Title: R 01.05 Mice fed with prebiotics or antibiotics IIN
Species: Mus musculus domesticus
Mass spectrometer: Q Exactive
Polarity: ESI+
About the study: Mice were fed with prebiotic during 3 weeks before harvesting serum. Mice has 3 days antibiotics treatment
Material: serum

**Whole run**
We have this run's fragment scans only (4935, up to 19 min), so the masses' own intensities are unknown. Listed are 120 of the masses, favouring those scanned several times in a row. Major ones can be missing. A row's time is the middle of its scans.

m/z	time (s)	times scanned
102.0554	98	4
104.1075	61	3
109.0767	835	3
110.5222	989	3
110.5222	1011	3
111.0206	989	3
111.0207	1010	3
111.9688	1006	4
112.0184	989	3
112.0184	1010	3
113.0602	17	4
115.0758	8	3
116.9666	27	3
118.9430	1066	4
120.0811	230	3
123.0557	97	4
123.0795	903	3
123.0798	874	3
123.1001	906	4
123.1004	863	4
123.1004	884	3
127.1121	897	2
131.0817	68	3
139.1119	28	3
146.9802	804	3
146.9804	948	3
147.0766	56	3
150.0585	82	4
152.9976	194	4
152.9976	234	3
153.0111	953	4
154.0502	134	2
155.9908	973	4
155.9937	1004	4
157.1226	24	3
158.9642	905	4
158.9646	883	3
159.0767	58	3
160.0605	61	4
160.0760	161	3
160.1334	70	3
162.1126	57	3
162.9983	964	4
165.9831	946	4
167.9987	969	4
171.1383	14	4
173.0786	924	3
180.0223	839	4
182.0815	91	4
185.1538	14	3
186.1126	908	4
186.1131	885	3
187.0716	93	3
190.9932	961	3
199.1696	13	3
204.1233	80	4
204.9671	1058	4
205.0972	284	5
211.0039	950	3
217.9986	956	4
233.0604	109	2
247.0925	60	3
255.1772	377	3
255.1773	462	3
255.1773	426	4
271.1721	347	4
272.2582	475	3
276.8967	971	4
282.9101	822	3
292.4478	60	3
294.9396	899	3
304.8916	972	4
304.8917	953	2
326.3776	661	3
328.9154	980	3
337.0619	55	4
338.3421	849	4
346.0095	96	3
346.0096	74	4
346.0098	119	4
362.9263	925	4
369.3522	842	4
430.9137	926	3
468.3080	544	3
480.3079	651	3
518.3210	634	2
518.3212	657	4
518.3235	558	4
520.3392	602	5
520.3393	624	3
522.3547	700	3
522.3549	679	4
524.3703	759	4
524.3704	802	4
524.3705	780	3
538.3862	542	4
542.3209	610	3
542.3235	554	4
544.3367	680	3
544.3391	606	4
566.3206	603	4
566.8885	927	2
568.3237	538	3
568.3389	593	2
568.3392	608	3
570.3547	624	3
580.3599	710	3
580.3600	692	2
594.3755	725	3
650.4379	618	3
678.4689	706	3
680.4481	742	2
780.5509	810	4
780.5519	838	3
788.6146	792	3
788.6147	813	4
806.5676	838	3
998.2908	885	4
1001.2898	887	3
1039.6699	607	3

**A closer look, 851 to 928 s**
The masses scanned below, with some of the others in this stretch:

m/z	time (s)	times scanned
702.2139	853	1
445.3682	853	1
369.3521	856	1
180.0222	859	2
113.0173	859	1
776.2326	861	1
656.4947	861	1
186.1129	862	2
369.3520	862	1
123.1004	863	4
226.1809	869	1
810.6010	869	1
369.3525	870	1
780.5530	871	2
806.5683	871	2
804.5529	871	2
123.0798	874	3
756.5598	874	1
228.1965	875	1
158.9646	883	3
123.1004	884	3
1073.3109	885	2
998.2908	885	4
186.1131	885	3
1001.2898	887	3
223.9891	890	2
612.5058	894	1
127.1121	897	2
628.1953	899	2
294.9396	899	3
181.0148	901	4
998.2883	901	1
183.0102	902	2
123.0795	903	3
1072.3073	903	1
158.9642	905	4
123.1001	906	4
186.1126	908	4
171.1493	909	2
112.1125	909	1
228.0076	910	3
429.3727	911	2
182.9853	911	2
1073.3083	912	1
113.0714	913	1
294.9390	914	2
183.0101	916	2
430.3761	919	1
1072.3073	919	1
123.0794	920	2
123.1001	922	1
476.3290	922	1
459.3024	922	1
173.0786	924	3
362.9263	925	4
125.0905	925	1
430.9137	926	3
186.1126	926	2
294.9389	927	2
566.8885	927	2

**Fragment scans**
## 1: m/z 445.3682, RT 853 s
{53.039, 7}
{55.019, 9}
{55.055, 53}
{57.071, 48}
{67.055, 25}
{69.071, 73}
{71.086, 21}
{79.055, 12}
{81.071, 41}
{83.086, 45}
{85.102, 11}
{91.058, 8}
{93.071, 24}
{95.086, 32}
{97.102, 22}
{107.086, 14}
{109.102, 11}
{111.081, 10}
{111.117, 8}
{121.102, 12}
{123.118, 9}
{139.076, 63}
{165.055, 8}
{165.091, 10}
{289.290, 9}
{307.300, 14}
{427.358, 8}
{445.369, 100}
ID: The ion is C29H49O3+.
Peak assignments: m/z 445.369 C29H49O3+ precursor | m/z 427.358 C29H47O2+ (H2O lost) | m/z 307.300 C21H39O+ | m/z 289.290 C21H37+ | m/z 165.091 C10H13O2+ | m/z 165.055 C9H9O3+ | m/z 139.076 C8H11O2+ | m/z 123.118 C9H15+ | m/z 121.102 C9H13+ | m/z 111.117 C8H15+ | m/z 111.081 C7H11O+ | m/z 109.102 C8H13+ | m/z 107.086 C8H11+ | m/z 97.102 C7H13+ | m/z 95.086 C7H11+ | m/z 93.071 C7H9+ | m/z 85.102 C6H13+ | m/z 83.086 C6H11+ | m/z 81.071 C6H9+ | m/z 79.055 C6H7+ | m/z 71.086 C5H11+ | m/z 69.071 C5H9+ | m/z 67.055 C5H7+ | m/z 57.071 C4H9+ | m/z 55.055 C4H7+ | m/z 55.019 C3H3O+ | m/z 53.039 C4H5+

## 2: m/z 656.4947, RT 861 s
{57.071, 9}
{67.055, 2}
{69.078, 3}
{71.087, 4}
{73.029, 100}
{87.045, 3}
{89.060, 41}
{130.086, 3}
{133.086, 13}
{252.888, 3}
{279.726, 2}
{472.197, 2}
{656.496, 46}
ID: C33H70NO11+; most likely C33H66O11 as [M+NH4]+. No structure assigned.
Peak assignments: m/z 656.496 C33H70NO11+ precursor | m/z 133.086 C6H13O3+ | m/z 89.060 C4H9O2+ | m/z 73.029 C3H5O2+ | m/z 71.087 C5H11+ | m/z 57.071 C4H9+
Structure candidates for C33H66O11 [M+NH4]+, most likely first: 0.05 CCCCCCCCCCCCCOCCOCCOCCOCCOCCOCCOCCOCCOCCC(=O)OC | 0.05 CCCCCCCCCCCCCOCCOCCOCCOCCOCCOCCOCCOCCOCCOC(C)=O | 0.03 CCCCCCCCCCOCCOCCOCCOCCOCCOCCOCCOCCOCCC(=O)OC(C)(C)C | 0.87 none of these

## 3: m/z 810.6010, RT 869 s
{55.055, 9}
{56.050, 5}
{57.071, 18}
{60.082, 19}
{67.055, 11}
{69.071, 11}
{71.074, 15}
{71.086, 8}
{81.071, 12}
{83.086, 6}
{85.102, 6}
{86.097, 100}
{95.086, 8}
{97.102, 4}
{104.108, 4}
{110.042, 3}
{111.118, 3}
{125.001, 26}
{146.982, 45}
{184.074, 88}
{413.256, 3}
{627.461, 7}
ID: C46H85NO8P+; most likely C46H84NO8P as [M+H]+. No structure assigned.
Peak assignments: m/z 184.074 C5H15NO4P+ | m/z 125.001 C2H6O4P+ | m/z 95.086 C7H11+ | m/z 86.097 C5H12N+ | m/z 85.102 C6H13+ | m/z 83.086 C6H11+ | m/z 81.071 C6H9+ | m/z 71.086 C5H11+ | m/z 69.071 C5H9+ | m/z 67.055 C5H7+ | m/z 60.082 C3H10N+ | m/z 57.071 C4H9+ | m/z 56.050 C3H6N+ | m/z 55.055 C4H7+

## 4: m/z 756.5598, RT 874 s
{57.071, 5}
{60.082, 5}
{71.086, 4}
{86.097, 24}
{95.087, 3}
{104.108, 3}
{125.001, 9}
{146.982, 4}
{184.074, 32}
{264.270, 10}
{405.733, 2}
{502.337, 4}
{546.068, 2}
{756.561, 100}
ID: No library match. Formula candidates: C40H79NNaO10+, score 0.50. Top candidate: [M+Na]+ of C40H79NO10. Under C40H79NNaO10+: fragments: 264.270 C18H34N+, 104.108 C5H14NO+, 95.087 C7H11+, 86.097 C5H12N+, 71.086 C5H11+, 60.082 C3H10N+, 57.071 C4H9+.

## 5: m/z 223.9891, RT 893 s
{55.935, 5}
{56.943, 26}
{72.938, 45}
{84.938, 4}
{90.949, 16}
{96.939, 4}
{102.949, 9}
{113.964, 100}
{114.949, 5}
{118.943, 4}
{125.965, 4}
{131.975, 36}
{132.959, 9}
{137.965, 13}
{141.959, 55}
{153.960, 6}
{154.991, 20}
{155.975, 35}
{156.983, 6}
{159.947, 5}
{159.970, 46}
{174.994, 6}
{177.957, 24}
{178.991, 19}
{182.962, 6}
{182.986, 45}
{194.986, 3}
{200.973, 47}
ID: Likely inorganic or metal-containing ion.

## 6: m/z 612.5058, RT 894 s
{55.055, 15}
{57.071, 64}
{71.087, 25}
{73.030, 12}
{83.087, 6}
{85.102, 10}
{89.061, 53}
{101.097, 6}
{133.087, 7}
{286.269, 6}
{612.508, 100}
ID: Tentatively CCCCCCCCCCCCOCCOCCOCCOCCOCCOCCOCCOCCOCCCC or a related isomer (C32H66O9, [M+NH4]+).
Peak assignments: m/z 612.508 C32H70NO9+ precursor | m/z 101.097 C6H13O+ | m/z 85.102 C6H13+ | m/z 83.087 C6H11+ | m/z 73.030 C3H5O2+ | m/z 71.087 C5H11+ | m/z 57.071 C4H9+ | m/z 55.055 C4H7+

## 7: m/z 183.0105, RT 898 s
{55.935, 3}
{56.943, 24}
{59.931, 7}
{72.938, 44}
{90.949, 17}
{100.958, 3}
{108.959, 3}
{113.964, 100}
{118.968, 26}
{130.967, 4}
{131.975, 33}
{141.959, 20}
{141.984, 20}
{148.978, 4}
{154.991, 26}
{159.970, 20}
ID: Likely inorganic or metal-containing ion.

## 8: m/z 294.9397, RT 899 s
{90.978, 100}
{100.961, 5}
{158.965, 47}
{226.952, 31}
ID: Likely salt cluster ion.

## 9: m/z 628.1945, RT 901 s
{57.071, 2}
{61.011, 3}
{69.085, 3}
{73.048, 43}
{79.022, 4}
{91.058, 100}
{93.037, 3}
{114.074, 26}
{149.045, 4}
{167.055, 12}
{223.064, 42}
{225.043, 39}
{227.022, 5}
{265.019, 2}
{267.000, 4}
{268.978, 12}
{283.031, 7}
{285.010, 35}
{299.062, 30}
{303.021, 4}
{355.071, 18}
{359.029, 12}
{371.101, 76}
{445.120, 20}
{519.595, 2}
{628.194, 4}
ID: Likely siloxane background ion.

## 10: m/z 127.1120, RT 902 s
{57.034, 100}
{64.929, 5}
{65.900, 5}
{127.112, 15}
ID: C8H15O+; most likely C8H14O as [M+H]+. No structure assigned.
Peak assignments: m/z 127.112 C8H15O+ precursor | m/z 57.034 C3H5O+ (C5H10 lost)

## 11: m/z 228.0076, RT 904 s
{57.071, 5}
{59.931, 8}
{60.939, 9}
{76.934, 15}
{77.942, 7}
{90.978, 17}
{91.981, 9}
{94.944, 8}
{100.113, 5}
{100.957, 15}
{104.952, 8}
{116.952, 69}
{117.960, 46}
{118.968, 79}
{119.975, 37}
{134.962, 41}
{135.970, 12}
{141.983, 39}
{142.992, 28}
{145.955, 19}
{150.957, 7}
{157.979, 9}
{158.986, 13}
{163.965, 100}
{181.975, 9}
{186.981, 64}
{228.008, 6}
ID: Likely inorganic or metal-containing ion.

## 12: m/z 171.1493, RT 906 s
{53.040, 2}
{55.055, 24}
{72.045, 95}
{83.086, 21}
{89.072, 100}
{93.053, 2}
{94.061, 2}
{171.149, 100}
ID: C9H19N2O+; most likely C9H18N2O as [M+H]+. No structure assigned.
Peak assignments: m/z 171.149 C9H19N2O+ precursor | m/z 89.072 C3H9N2O+ (C6H10 lost) | m/z 83.086 C6H11+ (C3H8N2O lost) | m/z 72.045 C3H6NO+ (C6H13N lost) | m/z 55.055 C4H7+
Structure candidates for C9H18N2O [M+H]+, most likely first: 0.28 3-Cyclohexyl-1,1-dimethylurea, CN(C)C(=O)NC1CCCCC1 | 0.72 none of these

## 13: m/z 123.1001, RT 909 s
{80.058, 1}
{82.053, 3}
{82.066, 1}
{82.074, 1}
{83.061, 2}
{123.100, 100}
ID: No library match. No formula scored well.

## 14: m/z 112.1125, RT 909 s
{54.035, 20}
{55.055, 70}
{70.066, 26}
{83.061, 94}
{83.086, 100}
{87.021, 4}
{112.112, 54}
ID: Tentative composition C7H14N+.
Peak assignments: m/z 112.112 C7H14N+ precursor | m/z 83.086 C6H11+ (CH3N lost) | m/z 70.066 C4H8N+ (C3H6 lost) | m/z 55.055 C4H7+ (C3H7N lost) | m/z 54.035 C3H4N+ (C4H10 lost)

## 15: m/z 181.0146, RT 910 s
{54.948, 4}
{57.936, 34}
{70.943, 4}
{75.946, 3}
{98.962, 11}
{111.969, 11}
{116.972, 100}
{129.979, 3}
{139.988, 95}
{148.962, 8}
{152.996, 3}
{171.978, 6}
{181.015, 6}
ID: Likely inorganic or metal-containing ion.

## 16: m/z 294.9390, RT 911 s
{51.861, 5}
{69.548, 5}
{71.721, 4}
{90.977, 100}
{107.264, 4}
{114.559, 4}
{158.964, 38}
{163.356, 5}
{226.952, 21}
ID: Likely salt cluster ion.

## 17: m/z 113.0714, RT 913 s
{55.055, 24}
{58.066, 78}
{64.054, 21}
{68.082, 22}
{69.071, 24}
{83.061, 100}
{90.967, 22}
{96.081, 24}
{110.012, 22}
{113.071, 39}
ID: Tentative composition C5H9N2O+. A better scan would help confirm this.
Peak assignments: m/z 113.071 C5H9N2O+ precursor | m/z 83.061 C4H7N2+ (CH2O lost) | m/z 58.066 C3H8N+ (C2HNO lost) | m/z 55.055 C4H7+ (CH2N2O lost)

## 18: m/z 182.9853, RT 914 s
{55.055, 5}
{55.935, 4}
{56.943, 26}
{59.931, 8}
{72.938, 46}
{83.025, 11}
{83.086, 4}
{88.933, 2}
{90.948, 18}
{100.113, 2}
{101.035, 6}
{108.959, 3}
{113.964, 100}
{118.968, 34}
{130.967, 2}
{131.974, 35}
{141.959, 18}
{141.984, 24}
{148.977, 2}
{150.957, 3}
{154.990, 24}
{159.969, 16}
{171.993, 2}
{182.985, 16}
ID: Likely inorganic or metal-containing ion.

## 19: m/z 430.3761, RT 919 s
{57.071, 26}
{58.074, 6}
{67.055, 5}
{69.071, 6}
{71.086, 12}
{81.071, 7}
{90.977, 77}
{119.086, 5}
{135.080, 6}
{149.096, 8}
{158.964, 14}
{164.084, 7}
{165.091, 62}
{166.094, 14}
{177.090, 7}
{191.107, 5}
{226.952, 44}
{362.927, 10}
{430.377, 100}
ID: Tentative composition C29H49O2+. What was isolated is the M+1 isotope of that ion.

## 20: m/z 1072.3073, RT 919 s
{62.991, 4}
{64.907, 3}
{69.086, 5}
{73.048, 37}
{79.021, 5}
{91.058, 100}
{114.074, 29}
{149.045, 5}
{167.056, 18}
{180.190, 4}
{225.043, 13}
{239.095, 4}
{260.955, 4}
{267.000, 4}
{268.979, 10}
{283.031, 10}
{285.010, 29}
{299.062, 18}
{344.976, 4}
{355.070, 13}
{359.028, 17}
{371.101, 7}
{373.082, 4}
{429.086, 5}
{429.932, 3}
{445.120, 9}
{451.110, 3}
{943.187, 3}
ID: Likely siloxane background ion.

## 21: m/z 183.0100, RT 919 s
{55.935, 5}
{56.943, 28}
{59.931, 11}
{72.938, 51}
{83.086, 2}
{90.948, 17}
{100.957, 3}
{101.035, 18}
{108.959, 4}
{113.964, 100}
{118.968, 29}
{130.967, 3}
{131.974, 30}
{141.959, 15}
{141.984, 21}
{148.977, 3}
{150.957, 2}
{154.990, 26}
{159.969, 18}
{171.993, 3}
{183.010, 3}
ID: Likely inorganic or metal-containing ion.

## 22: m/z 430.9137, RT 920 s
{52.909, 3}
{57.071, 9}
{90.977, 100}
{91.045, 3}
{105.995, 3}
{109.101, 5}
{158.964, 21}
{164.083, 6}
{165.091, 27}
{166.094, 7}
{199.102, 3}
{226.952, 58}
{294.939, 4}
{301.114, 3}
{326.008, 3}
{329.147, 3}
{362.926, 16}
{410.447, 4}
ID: Likely salt cluster ion.

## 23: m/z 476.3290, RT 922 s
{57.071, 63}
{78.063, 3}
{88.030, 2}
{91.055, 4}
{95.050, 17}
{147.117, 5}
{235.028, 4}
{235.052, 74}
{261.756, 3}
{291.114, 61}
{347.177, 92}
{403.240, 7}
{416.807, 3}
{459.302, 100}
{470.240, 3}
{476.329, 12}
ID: [M+NH4]+ of C28H43O3P; best candidate, uncertain: bis(2,4-ditert-butylphenyl) hydrogen phosphite, CC(C)(C)c1ccc(OP(O)Oc2ccc(C(C)(C)C)cc2C(C)(C)C)c(C(C)(C)C)c1.
Peak assignments: m/z 476.329 C28H47NO3P+ precursor | m/z 459.302 C28H44O3P+ (NH3 lost) | m/z 403.240 C24H36O3P+ (C4H11N lost) | m/z 347.177 C20H28O3P+ | m/z 291.114 C16H20O3P+ | m/z 235.052 C12H12O3P+ | m/z 147.117 C11H15+ | m/z 91.055 C7H7+ | m/z 57.071 C4H9+
Structure candidates for C28H43O3P [M+NH4]+, most likely first: 0.54 bis(2,4-ditert-butylphenyl) hydrogen phosphite, CC(C)(C)c1ccc(OP(O)Oc2ccc(C(C)(C)C)cc2C(C)(C)C)c(C(C)(C)C)c1 | 0.46 none of these

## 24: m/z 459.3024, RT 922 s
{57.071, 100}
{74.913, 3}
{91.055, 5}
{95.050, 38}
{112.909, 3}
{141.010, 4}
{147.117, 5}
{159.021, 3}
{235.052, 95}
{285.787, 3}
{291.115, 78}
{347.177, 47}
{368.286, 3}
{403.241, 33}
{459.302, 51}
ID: Elutes with scan 23, and together they fit one molecule, C28H43O3P, as [M+NH4]+ there and [M+H]+ here. That would make the ion C28H44O3P+.
Peak assignments: m/z 459.302 C28H44O3P+ precursor | m/z 403.241 C24H36O3P+ (C4H8 lost) | m/z 347.177 C20H28O3P+ | m/z 291.115 C16H20O3P+ | m/z 235.052 C12H12O3P+ | m/z 147.117 C11H15+ | m/z 91.055 C7H7+ | m/z 57.071 C4H9+

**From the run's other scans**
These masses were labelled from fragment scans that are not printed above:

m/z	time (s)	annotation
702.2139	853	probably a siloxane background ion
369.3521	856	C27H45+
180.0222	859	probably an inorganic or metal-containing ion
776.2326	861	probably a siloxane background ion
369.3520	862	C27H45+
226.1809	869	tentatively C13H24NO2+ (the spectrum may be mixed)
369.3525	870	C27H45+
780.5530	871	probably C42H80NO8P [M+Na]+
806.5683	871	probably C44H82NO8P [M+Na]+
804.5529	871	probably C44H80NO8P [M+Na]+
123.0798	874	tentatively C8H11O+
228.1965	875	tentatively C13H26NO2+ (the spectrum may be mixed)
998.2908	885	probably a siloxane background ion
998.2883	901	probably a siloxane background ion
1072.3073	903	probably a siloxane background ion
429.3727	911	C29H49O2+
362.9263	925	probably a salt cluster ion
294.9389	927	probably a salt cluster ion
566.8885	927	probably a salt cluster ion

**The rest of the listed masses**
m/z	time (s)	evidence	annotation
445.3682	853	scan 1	C29H49O3+
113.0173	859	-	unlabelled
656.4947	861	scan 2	probably C33H66O11 [M+NH4]+
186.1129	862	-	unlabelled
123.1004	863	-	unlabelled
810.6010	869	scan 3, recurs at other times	probably C46H84NO8P [M+H]+ (perhaps background, or a peak's tail)
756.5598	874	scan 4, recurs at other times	unlabelled (perhaps background, or a peak's tail)
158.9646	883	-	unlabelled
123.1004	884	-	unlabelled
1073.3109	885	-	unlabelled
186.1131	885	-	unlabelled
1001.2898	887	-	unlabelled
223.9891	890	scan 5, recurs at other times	probably an inorganic or metal-containing ion (perhaps background, or a peak's tail)
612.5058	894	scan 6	tentatively CCCCCCCCCCCCOCCOCCOCCOCCOCCOCCOCCOCCOCCCC or an isomer, C32H66O9 [M+NH4]+, usually a lab contaminant
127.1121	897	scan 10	probably C8H14O [M+H]+
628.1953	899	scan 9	probably a siloxane background ion
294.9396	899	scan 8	probably a salt cluster ion
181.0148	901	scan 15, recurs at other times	probably an inorganic or metal-containing ion (perhaps background, or a peak's tail)
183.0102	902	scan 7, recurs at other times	probably an inorganic or metal-containing ion (perhaps background, or a peak's tail)
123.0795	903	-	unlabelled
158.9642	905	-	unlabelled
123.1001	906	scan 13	unlabelled
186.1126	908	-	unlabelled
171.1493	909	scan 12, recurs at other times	probably C9H18N2O [M+H]+ (perhaps background, or a peak's tail)
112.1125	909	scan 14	tentatively C7H14N+
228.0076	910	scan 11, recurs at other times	probably an inorganic or metal-containing ion (perhaps background, or a peak's tail)
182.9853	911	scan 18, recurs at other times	probably an inorganic or metal-containing ion (perhaps background, or a peak's tail)
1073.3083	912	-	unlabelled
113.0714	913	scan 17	tentatively C5H9N2O+
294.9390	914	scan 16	probably a salt cluster ion
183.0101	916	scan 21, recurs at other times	probably an inorganic or metal-containing ion (perhaps background, or a peak's tail)
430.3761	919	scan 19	perhaps an isotope peak of C29H49O2+
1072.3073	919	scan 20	probably a siloxane background ion
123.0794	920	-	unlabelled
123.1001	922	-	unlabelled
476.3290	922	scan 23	tentatively bis(2,4-ditert-butylphenyl) hydrogen phosphite, C28H43O3P [M+NH4]+, usually a lab contaminant
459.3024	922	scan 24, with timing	probably [M+H]+ of the molecule that gives 476.3290 (C28H43O3P), usually a lab contaminant
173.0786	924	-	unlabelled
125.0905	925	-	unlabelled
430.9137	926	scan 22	probably a salt cluster ion
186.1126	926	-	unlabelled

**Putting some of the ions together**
- At 922 s, 2 masses probably come from one molecule, tentatively bis(2,4-ditert-butylphenyl) hydrogen phosphite (C28H43O3P), usually a lab contaminant: 476.3290 [M+NH4]+ and 459.3024 [M+H]+.